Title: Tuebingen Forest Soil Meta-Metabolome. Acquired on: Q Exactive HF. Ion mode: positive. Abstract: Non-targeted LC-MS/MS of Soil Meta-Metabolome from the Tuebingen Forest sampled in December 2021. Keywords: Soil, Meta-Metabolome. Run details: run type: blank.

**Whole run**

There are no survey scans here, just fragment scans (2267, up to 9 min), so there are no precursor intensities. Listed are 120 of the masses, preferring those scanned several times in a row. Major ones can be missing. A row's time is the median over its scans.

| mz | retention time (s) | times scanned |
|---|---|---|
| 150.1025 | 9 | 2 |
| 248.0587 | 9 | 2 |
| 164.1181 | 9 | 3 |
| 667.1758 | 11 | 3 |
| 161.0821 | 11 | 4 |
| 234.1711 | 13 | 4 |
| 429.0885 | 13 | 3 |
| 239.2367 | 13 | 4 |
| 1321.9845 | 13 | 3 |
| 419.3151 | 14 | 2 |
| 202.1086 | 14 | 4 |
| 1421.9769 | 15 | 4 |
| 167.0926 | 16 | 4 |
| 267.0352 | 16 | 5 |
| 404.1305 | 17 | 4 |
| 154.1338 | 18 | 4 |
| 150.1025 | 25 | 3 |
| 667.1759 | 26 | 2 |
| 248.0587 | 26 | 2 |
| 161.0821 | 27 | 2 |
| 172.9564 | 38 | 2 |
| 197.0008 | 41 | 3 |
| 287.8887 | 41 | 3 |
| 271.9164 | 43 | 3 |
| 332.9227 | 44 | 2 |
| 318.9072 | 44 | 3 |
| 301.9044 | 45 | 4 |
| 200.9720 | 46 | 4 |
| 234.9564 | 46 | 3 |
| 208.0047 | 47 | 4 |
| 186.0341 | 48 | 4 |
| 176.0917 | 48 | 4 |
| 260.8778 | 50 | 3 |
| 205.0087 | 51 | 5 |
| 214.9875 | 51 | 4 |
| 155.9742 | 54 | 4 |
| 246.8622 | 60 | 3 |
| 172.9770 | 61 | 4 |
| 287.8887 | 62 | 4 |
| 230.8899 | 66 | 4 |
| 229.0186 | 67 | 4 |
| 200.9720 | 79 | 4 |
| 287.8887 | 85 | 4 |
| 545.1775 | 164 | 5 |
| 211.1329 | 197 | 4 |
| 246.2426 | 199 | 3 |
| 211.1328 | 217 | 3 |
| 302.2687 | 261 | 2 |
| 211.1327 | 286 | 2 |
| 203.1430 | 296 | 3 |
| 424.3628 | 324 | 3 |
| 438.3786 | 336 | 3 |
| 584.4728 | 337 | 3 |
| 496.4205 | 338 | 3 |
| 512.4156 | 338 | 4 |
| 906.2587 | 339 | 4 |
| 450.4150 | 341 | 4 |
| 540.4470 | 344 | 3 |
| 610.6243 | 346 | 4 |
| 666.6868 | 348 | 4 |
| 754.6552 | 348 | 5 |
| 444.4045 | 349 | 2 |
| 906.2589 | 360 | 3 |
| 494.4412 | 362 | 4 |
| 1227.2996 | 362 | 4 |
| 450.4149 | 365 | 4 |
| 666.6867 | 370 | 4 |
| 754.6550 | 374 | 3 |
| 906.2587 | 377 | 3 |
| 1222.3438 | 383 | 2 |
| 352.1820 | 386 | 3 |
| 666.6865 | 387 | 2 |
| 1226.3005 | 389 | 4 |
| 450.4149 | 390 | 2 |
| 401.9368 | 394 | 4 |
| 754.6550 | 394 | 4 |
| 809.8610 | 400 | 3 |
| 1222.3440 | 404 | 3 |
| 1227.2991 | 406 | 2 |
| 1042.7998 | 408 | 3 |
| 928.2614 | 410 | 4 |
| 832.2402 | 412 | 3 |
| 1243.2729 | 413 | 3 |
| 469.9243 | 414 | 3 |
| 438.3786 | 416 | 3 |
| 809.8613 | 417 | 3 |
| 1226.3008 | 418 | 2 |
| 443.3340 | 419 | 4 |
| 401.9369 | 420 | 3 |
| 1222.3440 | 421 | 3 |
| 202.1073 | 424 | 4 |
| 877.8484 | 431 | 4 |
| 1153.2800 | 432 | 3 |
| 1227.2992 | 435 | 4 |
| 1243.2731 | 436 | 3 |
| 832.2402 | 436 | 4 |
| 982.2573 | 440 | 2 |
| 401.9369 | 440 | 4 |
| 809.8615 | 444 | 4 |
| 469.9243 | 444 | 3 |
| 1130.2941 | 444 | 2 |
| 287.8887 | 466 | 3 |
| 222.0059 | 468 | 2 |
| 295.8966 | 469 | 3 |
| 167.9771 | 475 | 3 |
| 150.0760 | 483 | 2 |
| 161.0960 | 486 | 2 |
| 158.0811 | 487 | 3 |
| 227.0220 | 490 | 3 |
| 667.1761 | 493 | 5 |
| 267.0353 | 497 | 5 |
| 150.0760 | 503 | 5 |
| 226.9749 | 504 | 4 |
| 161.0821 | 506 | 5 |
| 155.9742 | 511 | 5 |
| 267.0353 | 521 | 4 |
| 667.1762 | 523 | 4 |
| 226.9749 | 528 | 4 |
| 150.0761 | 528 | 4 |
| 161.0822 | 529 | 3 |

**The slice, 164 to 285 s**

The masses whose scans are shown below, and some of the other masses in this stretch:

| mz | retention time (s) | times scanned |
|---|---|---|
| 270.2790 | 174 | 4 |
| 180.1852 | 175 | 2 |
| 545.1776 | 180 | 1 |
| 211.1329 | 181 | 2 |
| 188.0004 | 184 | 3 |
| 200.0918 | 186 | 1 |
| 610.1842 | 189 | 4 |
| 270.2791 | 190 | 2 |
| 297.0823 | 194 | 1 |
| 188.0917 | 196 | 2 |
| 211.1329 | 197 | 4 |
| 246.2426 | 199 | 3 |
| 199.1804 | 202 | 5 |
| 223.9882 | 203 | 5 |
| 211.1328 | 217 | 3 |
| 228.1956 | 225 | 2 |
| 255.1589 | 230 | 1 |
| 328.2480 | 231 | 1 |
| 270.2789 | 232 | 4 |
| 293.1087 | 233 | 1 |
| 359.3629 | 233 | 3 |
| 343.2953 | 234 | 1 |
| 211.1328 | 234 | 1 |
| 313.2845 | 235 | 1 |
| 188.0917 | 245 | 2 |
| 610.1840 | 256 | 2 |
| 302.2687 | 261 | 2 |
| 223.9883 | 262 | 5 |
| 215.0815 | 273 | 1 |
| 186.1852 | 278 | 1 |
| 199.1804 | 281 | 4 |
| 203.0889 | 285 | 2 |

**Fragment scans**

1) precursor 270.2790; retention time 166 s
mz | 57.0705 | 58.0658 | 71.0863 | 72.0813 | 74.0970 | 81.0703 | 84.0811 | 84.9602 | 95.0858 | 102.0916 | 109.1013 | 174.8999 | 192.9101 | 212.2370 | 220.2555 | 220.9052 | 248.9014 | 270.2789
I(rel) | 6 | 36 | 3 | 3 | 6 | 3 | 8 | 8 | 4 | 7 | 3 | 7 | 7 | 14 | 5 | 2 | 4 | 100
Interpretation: Composition C17H36NO+; not identified further.
Peaks:
270.2789 C17H36NO+ precursor
212.2370 C14H30N+ (C3H6O lost)
109.1013 C8H13+
102.0916 C5H12NO+ (C12H24 lost)
95.0858 C7H11+
84.0811 C5H10N+ (C12H26O lost)
81.0703 C6H9+
74.0970 C4H12N+ (C13H24O lost)
72.0813 C4H10N+ (C13H26O lost)
71.0863 C5H11+ (C12H25NO lost)
58.0658 C3H8N+
57.0705 C4H9+

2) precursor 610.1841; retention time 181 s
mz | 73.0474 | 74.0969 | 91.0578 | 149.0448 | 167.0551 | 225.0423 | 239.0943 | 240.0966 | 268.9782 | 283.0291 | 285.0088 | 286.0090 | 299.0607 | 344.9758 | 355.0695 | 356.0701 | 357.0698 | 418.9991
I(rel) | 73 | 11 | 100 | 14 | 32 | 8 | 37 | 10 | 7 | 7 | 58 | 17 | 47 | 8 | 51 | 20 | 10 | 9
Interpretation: Likely siloxane background ion.

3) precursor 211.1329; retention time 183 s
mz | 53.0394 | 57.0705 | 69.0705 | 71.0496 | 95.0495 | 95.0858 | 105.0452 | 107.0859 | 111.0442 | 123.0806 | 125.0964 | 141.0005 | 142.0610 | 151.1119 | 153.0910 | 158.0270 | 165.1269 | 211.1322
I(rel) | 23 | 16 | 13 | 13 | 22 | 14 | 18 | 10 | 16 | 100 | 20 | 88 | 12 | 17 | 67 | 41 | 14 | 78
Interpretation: Ion C12H19O3+, likely [M+H]+ of C12H18O3; structure open.
Peaks:
211.1322 C12H19O3+ precursor
165.1269 C11H17O+ (CH2O2 lost)
153.0910 C9H13O2+ (C3H6O lost)
151.1119 C10H15O+ (C2H4O2 lost)
125.0964 C8H13O+ (C4H6O2 lost)
123.0806 C8H11O+ (C4H8O2 lost)
111.0442 C6H7O2+ (C6H12O lost)
107.0859 C8H11+ (C4H8O3 lost)
95.0858 C7H11+ (C5H8O3 lost)
95.0495 C6H7O+ (C6H12O2 lost)
71.0496 C4H7O+ (C8H12O2 lost)
69.0705 C5H9+ (C7H10O3 lost)
57.0705 C4H9+ (C8H10O3 lost)
53.0394 C4H5+ (C8H14O3 lost)

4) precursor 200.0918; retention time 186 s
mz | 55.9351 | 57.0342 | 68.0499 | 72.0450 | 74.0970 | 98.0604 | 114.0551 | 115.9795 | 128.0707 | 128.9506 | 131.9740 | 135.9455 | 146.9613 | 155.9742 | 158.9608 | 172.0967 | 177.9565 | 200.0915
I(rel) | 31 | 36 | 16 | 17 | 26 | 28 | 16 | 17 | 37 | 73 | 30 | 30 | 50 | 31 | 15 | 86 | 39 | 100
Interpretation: Tentative composition C9H14NO4+. This spectrum alone may not be enough to confirm it.

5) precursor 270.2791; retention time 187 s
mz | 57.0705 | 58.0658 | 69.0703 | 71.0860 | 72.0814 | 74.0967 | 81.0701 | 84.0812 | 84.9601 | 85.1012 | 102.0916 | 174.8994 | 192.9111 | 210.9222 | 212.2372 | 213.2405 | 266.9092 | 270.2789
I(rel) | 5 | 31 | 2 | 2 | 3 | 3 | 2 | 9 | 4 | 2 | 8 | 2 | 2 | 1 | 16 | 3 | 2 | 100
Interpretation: Ion C17H36NO+, likely [M]+ of C17H36NO; structure open.
Possible structures for C17H36NO [M]+ (probability):
dodecyl-[(E)-3-hydroxyprop-1-enyl]-dimethylazanium, CCCCCCCCCCCC[N+](C)(C)C=CCO: 27%
dodecyl-dimethyl-(oxiran-2-ylmethyl)azanium, CCCCCCCCCCCC[N+](C)(C)CC1CO1: 10%
dodecyl-dimethyl-(2-oxopropyl)azanium, CCCCCCCCCCCC[N+](C)(C)CC(C)=O: 4%
other: 59%
Peaks:
270.2789 C17H36NO+ precursor
212.2372 C14H30N+ (C3H6O lost)
102.0916 C5H12NO+ (C12H24 lost)
85.1012 C6H13+ (C11H23NO lost)
84.0812 C5H10N+ (C12H26O lost)
81.0701 C6H9+
74.0967 C4H12N+ (C13H24O lost)
72.0814 C4H10N+ (C13H26O lost)
71.0860 C5H11+ (C12H25NO lost)
69.0703 C5H9+
58.0658 C3H8N+
57.0705 C4H9+

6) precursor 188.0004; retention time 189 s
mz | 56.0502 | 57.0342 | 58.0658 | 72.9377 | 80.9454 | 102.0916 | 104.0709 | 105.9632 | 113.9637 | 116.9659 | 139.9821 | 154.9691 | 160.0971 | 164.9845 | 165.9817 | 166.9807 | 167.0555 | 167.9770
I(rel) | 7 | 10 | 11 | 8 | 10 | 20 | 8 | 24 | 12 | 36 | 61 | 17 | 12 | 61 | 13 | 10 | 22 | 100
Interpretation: Likely inorganic or metal-containing ion.

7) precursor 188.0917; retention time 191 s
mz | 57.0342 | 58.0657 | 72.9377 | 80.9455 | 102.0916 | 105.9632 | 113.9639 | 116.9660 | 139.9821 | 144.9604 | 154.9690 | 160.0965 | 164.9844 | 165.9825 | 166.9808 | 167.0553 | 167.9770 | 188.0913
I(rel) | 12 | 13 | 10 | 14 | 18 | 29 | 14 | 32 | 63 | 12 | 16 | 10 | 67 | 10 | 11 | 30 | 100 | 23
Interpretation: Tentative composition C8H14NO4+. This spectrum alone may not be enough to confirm it. Much of the strong signal is not assigned to this ion.

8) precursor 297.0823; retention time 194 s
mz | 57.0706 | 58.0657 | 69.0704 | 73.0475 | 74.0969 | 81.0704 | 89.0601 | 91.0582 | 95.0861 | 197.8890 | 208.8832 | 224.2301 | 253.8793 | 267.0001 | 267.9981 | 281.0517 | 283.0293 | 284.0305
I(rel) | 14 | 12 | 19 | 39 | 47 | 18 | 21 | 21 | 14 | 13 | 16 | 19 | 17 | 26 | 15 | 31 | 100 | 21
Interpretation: Small ions: 95.0861 C7H11+, 89.0601 C4H9O2+, 81.0704 C6H9+, 74.0969 C4H12N+, 69.0704 C5H9+, 58.0657 C3H8N+. Often a marker: 89.0601 (polyethylene glycol unit); isomers are possible. No confident formula. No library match.

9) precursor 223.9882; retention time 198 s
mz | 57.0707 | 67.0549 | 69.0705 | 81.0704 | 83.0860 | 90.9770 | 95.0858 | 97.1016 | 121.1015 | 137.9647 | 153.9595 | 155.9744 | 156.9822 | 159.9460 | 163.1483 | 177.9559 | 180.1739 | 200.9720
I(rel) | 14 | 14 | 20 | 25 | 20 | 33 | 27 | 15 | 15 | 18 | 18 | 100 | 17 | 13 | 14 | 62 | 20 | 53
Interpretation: Likely inorganic or metal-containing ion.

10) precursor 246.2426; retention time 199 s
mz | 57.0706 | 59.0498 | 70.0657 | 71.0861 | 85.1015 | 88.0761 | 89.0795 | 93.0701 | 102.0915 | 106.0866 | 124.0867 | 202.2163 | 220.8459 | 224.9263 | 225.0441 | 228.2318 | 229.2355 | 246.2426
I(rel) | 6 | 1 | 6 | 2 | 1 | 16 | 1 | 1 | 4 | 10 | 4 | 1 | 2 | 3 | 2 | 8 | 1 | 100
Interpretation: Composition C14H32NO2+; not identified further.
Peaks:
246.2426 C14H32NO2+ precursor
228.2318 C14H30NO+ (H2O lost)
202.2163 C12H28NO+ (C2H4O lost)
85.1015 C6H13+ (C8H19NO2 lost)
71.0861 C5H11+ (C9H21NO2 lost)
57.0706 C4H9+ (C10H23NO2 lost)

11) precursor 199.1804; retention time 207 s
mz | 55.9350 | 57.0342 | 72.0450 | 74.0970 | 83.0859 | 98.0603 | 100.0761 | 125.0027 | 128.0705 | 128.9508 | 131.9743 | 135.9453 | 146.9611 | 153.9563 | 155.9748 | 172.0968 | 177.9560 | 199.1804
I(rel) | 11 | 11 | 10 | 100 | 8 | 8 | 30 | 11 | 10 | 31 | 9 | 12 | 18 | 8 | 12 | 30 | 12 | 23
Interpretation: Ion C11H23N2O+, likely [M+H]+ of C11H22N2O; structure open. Class: Organic carbonic acids and derivatives.
Possible structures for C11H22N2O [M+H]+ (probability):
3-cyclohexyl-1,1-diethylurea, CCN(CC)C(=O)NC1CCCCC1: 45%
other: 55%
Peaks:
199.1804 C11H23N2O+ precursor
100.0761 C5H10NO+ (C6H13N lost)
98.0603 C5H8NO+ (C6H15N lost)
83.0859 C6H11+ (C5H12N2O lost)
74.0970 C4H12N+ (C7H11NO lost)
72.0450 C3H6NO+ (C8H17N lost)
57.0342 C3H5O+ (C8H18N2 lost)

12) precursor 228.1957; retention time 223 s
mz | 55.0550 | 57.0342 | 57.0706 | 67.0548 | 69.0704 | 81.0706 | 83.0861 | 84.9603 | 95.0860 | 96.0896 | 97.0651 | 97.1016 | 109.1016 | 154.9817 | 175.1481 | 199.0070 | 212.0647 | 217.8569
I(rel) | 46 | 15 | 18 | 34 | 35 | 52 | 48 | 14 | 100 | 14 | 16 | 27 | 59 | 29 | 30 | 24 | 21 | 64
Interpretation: Ion C13H26NO2+, likely [M+H]+ of C13H25NO2; structure open.
Peaks:
175.1481 C13H19+ (2 H2O + NH3 lost)
109.1016 C8H13+ (C5H13NO2 lost)
97.1016 C7H13+ (C6H13NO2 lost)
97.0651 C6H9O+ (C7H17NO lost)
95.0860 C7H11+ (C6H15NO2 lost)
83.0861 C6H11+ (C7H15NO2 lost)
81.0706 C6H9+ (C7H17NO2 lost)
69.0704 C5H9+ (C8H17NO2 lost)
67.0548 C5H7+ (C8H19NO2 lost)
57.0706 C4H9+ (C9H17NO2 lost)
57.0342 C3H5O+ (C10H21NO lost)
55.0550 C4H7+ (C9H19NO2 lost)

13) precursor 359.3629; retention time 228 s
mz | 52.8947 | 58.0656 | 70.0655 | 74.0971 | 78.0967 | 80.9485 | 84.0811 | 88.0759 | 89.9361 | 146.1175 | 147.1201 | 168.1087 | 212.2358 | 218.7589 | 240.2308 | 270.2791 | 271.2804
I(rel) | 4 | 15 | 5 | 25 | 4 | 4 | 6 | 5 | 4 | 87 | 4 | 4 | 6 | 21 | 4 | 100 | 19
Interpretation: Formula candidates: C21H47N2O2+, score 0.58. If C21H47N2O2+: assigned product ions: 270.2791 C17H36NO+, 146.1175 C7H16NO2+, 88.0759 C4H10NO+, 84.0811 C5H10N+, 74.0971 C4H12N+, 70.0655 C4H8N+, 58.0656 C3H8N+. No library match.

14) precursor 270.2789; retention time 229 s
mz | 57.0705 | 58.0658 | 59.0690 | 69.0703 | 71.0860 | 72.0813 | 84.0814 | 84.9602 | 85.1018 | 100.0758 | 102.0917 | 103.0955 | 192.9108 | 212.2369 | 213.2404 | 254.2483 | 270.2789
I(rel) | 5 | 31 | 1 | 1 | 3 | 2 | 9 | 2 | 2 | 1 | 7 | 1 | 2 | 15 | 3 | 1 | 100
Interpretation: Ion C17H36NO+, likely [M]+ of C17H36NO; structure open.
Possible structures for C17H36NO [M]+ (probability):
dodecyl-[(E)-3-hydroxyprop-1-enyl]-dimethylazanium, CCCCCCCCCCCC[N+](C)(C)C=CCO: 27%
dodecyl-dimethyl-(oxiran-2-ylmethyl)azanium, CCCCCCCCCCCC[N+](C)(C)CC1CO1: 10%
dodecyl-dimethyl-(2-oxopropyl)azanium, CCCCCCCCCCCC[N+](C)(C)CC(C)=O: 4%
other: 59%
Peaks:
270.2789 C17H36NO+ precursor
254.2483 C16H32NO+ (CH4 lost)
212.2369 C14H30N+ (C3H6O lost)
102.0917 C5H12NO+ (C12H24 lost)
85.1018 C6H13+ (C11H23NO lost)
84.0814 C5H10N+ (C12H26O lost)
72.0813 C4H10N+ (C13H26O lost)
71.0860 C5H11+ (C12H25NO lost)
58.0658 C3H8N+
57.0705 C4H9+

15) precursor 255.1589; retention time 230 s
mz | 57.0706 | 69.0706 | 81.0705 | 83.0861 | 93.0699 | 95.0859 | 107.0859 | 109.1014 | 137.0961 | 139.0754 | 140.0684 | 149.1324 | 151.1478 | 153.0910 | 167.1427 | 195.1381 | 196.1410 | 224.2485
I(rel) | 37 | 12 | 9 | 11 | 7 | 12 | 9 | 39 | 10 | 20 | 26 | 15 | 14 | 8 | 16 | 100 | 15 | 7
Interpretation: Ion C14H23O4+, likely [M+H]+ of C14H22O4; structure open.
Peaks:
195.1381 C12H19O2+ (C2H4O2 lost)
167.1427 C11H19O+ (C3H4O3 lost)
153.0910 C9H13O2+ (C5H10O2 lost)
151.1478 C11H19+ (C3H4O4 lost)
149.1324 C11H17+ (C3H6O4 lost)
139.0754 C8H11O2+ (C6H12O2 lost)
137.0961 C9H13O+ (C5H10O3 lost)
109.1014 C8H13+ (C6H10O4 lost)
107.0859 C8H11+ (C6H12O4 lost)
95.0859 C7H11+ (C7H12O4 lost)
93.0699 C7H9+ (C7H14O4 lost)
83.0861 C6H11+ (C8H12O4 lost)
81.0705 C6H9+ (C8H14O4 lost)
69.0706 C5H9+ (C9H14O4 lost)
57.0706 C4H9+ (C10H14O4 lost)

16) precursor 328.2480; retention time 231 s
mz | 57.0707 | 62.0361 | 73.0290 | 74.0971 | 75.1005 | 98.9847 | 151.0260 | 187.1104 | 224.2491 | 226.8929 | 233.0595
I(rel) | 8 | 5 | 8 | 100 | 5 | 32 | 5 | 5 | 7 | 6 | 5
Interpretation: Composition C18H34NO4+; not identified further. This scan alone may not settle the call.
Peaks:
74.0971 C4H12N+
73.0290 C3H5O2+
57.0707 C4H9+

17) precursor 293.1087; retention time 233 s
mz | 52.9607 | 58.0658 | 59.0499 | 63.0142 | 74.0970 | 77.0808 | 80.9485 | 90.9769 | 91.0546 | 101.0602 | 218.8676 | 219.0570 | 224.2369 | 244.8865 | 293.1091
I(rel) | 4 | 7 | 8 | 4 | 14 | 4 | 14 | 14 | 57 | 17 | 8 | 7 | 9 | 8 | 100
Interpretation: Small ions: 91.0546 C7H7+, 74.0970 C4H12N+. Often a marker: 91.0546 (benzyl or tropylium); isomers are possible. No confident formula. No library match.

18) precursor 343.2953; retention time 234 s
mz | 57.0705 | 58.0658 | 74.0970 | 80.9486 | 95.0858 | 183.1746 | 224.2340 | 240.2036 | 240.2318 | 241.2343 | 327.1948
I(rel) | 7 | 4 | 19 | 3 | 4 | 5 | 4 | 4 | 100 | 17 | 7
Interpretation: Composition C19H39N2O3+; not identified further. Class: Carboxylic acids and derivatives.
Peaks:
240.2318 C15H30NO+ (C4H9NO2 lost)
183.1746 C12H23O+ (C7H16N2O2 lost)
74.0970 C4H12N+
57.0705 C4H9+

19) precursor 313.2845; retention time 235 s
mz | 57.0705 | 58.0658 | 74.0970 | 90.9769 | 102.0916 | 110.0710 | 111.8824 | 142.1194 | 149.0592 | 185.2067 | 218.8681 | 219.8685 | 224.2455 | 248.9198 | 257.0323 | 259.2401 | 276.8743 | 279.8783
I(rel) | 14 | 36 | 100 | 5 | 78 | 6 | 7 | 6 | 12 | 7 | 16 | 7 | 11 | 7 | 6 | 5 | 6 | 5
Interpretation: Small ions: 102.0916 C5H12NO+, 74.0970 C4H12N+. No confident formula. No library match.

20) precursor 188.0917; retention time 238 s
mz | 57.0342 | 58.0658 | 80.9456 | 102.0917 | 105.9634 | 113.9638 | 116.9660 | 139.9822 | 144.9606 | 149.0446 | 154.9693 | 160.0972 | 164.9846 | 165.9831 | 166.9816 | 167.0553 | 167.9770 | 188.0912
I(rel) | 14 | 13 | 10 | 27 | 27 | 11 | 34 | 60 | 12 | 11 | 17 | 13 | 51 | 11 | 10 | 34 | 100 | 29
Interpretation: Tentative composition C8H14NO4+. This spectrum alone may not be enough to confirm it. Much of the strong signal is not assigned to this ion.

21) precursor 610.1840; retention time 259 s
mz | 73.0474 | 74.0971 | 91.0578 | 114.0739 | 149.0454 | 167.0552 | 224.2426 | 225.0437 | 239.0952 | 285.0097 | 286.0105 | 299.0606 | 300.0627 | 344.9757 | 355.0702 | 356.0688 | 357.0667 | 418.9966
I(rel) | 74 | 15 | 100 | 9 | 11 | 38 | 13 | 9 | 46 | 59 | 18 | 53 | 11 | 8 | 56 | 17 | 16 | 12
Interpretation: Likely siloxane background ion.

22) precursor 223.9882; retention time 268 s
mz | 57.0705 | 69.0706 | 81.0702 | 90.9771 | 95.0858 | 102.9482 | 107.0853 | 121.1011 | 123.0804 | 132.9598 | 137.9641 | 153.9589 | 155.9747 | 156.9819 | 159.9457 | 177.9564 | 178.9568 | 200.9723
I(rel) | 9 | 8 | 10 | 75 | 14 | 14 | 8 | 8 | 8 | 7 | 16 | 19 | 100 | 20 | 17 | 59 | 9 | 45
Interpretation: Likely inorganic or metal-containing ion.

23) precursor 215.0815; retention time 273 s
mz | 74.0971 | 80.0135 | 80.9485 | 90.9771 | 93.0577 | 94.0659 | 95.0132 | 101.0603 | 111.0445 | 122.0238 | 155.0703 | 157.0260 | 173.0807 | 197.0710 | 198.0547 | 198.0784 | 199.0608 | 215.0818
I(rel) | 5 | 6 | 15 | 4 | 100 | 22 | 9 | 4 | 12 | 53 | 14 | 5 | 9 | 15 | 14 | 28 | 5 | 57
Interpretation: Ion C12H11N2O2+, likely [M+H]+ of C12H10N2O2; structure open.
Peaks:
215.0818 C12H11N2O2+ precursor
198.0784 C12H10N2O+•
198.0547 C12H8NO2+ (NH3 lost)
197.0710 C12H9N2O+ (H2O lost)
122.0238 C6H4NO2+ (C6H7N lost)
111.0445 C6H7O2+ (C6H4N2 lost)
95.0132 C5H3O2+ (C7H8N2 lost)
94.0659 C6H8N+ (C6H3NO2 lost)
93.0577 C6H7N+•
80.0135 C4H2NO+ (C8H9NO lost)

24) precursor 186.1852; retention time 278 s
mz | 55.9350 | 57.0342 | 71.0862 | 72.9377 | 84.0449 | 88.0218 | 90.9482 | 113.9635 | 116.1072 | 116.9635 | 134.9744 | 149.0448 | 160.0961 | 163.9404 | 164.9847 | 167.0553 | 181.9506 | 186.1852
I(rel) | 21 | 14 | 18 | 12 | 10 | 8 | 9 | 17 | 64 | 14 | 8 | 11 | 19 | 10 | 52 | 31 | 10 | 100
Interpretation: Ion C11H24NO+, likely [M+H]+ of C11H23NO; structure open.

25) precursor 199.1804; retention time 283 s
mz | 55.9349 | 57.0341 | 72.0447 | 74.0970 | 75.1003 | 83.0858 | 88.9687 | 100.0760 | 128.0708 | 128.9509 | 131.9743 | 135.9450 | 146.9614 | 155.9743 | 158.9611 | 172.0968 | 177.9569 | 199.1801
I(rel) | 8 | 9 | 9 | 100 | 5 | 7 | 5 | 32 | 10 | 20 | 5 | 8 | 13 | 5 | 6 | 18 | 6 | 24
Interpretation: Ion C11H23N2O+, likely [M+H]+ of C11H22N2O; structure open. Class: Organic carbonic acids and derivatives.
Possible structures for C11H22N2O [M+H]+ (probability):
3-cyclohexyl-1,1-diethylurea, CCN(CC)C(=O)NC1CCCCC1: 45%
other: 55%
Peaks:
199.1801 C11H23N2O+ precursor
100.0760 C5H10NO+ (C6H13N lost)
83.0858 C6H11+ (C5H12N2O lost)
74.0970 C4H12N+ (C7H11NO lost)
72.0447 C3H6NO+ (C8H17N lost)
57.0341 C3H5O+ (C8H18N2 lost)

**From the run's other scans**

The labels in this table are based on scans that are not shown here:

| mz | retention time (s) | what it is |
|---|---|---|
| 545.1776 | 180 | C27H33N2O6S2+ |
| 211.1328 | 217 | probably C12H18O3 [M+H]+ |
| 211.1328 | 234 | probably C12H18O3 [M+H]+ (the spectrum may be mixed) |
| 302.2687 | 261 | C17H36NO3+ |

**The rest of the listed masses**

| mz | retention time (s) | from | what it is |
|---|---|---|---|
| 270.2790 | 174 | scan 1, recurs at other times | C17H36NO+ (perhaps background, or a peak's tail) |
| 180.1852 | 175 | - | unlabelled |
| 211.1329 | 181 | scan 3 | probably C12H18O3 [M+H]+ |
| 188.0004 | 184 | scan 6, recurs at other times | probably an inorganic or metal-containing ion (perhaps background, or a peak's tail) |
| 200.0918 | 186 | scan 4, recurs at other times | tentatively C9H14NO4+ (perhaps background, or a peak's tail) |
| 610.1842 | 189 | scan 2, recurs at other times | probably a siloxane background ion (perhaps background, or a peak's tail) |
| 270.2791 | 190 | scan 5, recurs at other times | probably C17H36NO [M]+ (perhaps background, or a peak's tail) |
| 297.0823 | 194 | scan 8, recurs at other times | unlabelled (perhaps background, or a peak's tail) |
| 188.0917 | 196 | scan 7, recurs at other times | tentatively C8H14NO4+ (the spectrum may be mixed) (perhaps background, or a peak's tail) |
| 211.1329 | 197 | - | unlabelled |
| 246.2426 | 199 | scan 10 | C14H32NO2+ |
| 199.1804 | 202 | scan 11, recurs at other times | probably C11H22N2O [M+H]+ (perhaps background, or a peak's tail) |
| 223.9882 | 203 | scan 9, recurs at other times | probably an inorganic or metal-containing ion (perhaps background, or a peak's tail) |
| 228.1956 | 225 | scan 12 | probably C13H25NO2 [M+H]+ |
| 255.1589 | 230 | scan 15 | probably C14H22O4 [M+H]+ |
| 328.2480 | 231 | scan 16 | probably C18H34NO4+ |
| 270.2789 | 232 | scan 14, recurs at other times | probably C17H36NO [M]+ (perhaps background, or a peak's tail) |
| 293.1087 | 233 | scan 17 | unlabelled |
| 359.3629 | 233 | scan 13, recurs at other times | unlabelled (perhaps background, or a peak's tail) |
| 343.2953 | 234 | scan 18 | C19H39N2O3+ |
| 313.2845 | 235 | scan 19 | unlabelled |
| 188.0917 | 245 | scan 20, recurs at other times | tentatively C8H14NO4+ (the spectrum may be mixed) (perhaps background, or a peak's tail) |
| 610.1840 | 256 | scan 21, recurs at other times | probably a siloxane background ion (perhaps background, or a peak's tail) |
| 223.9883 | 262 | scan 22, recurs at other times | probably an inorganic or metal-containing ion (perhaps background, or a peak's tail) |
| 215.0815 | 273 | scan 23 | probably C12H10N2O2 [M+H]+ |
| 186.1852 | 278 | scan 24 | probably C11H23NO [M+H]+ |
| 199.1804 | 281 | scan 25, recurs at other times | probably C11H22N2O [M+H]+ (perhaps background, or a peak's tail) |
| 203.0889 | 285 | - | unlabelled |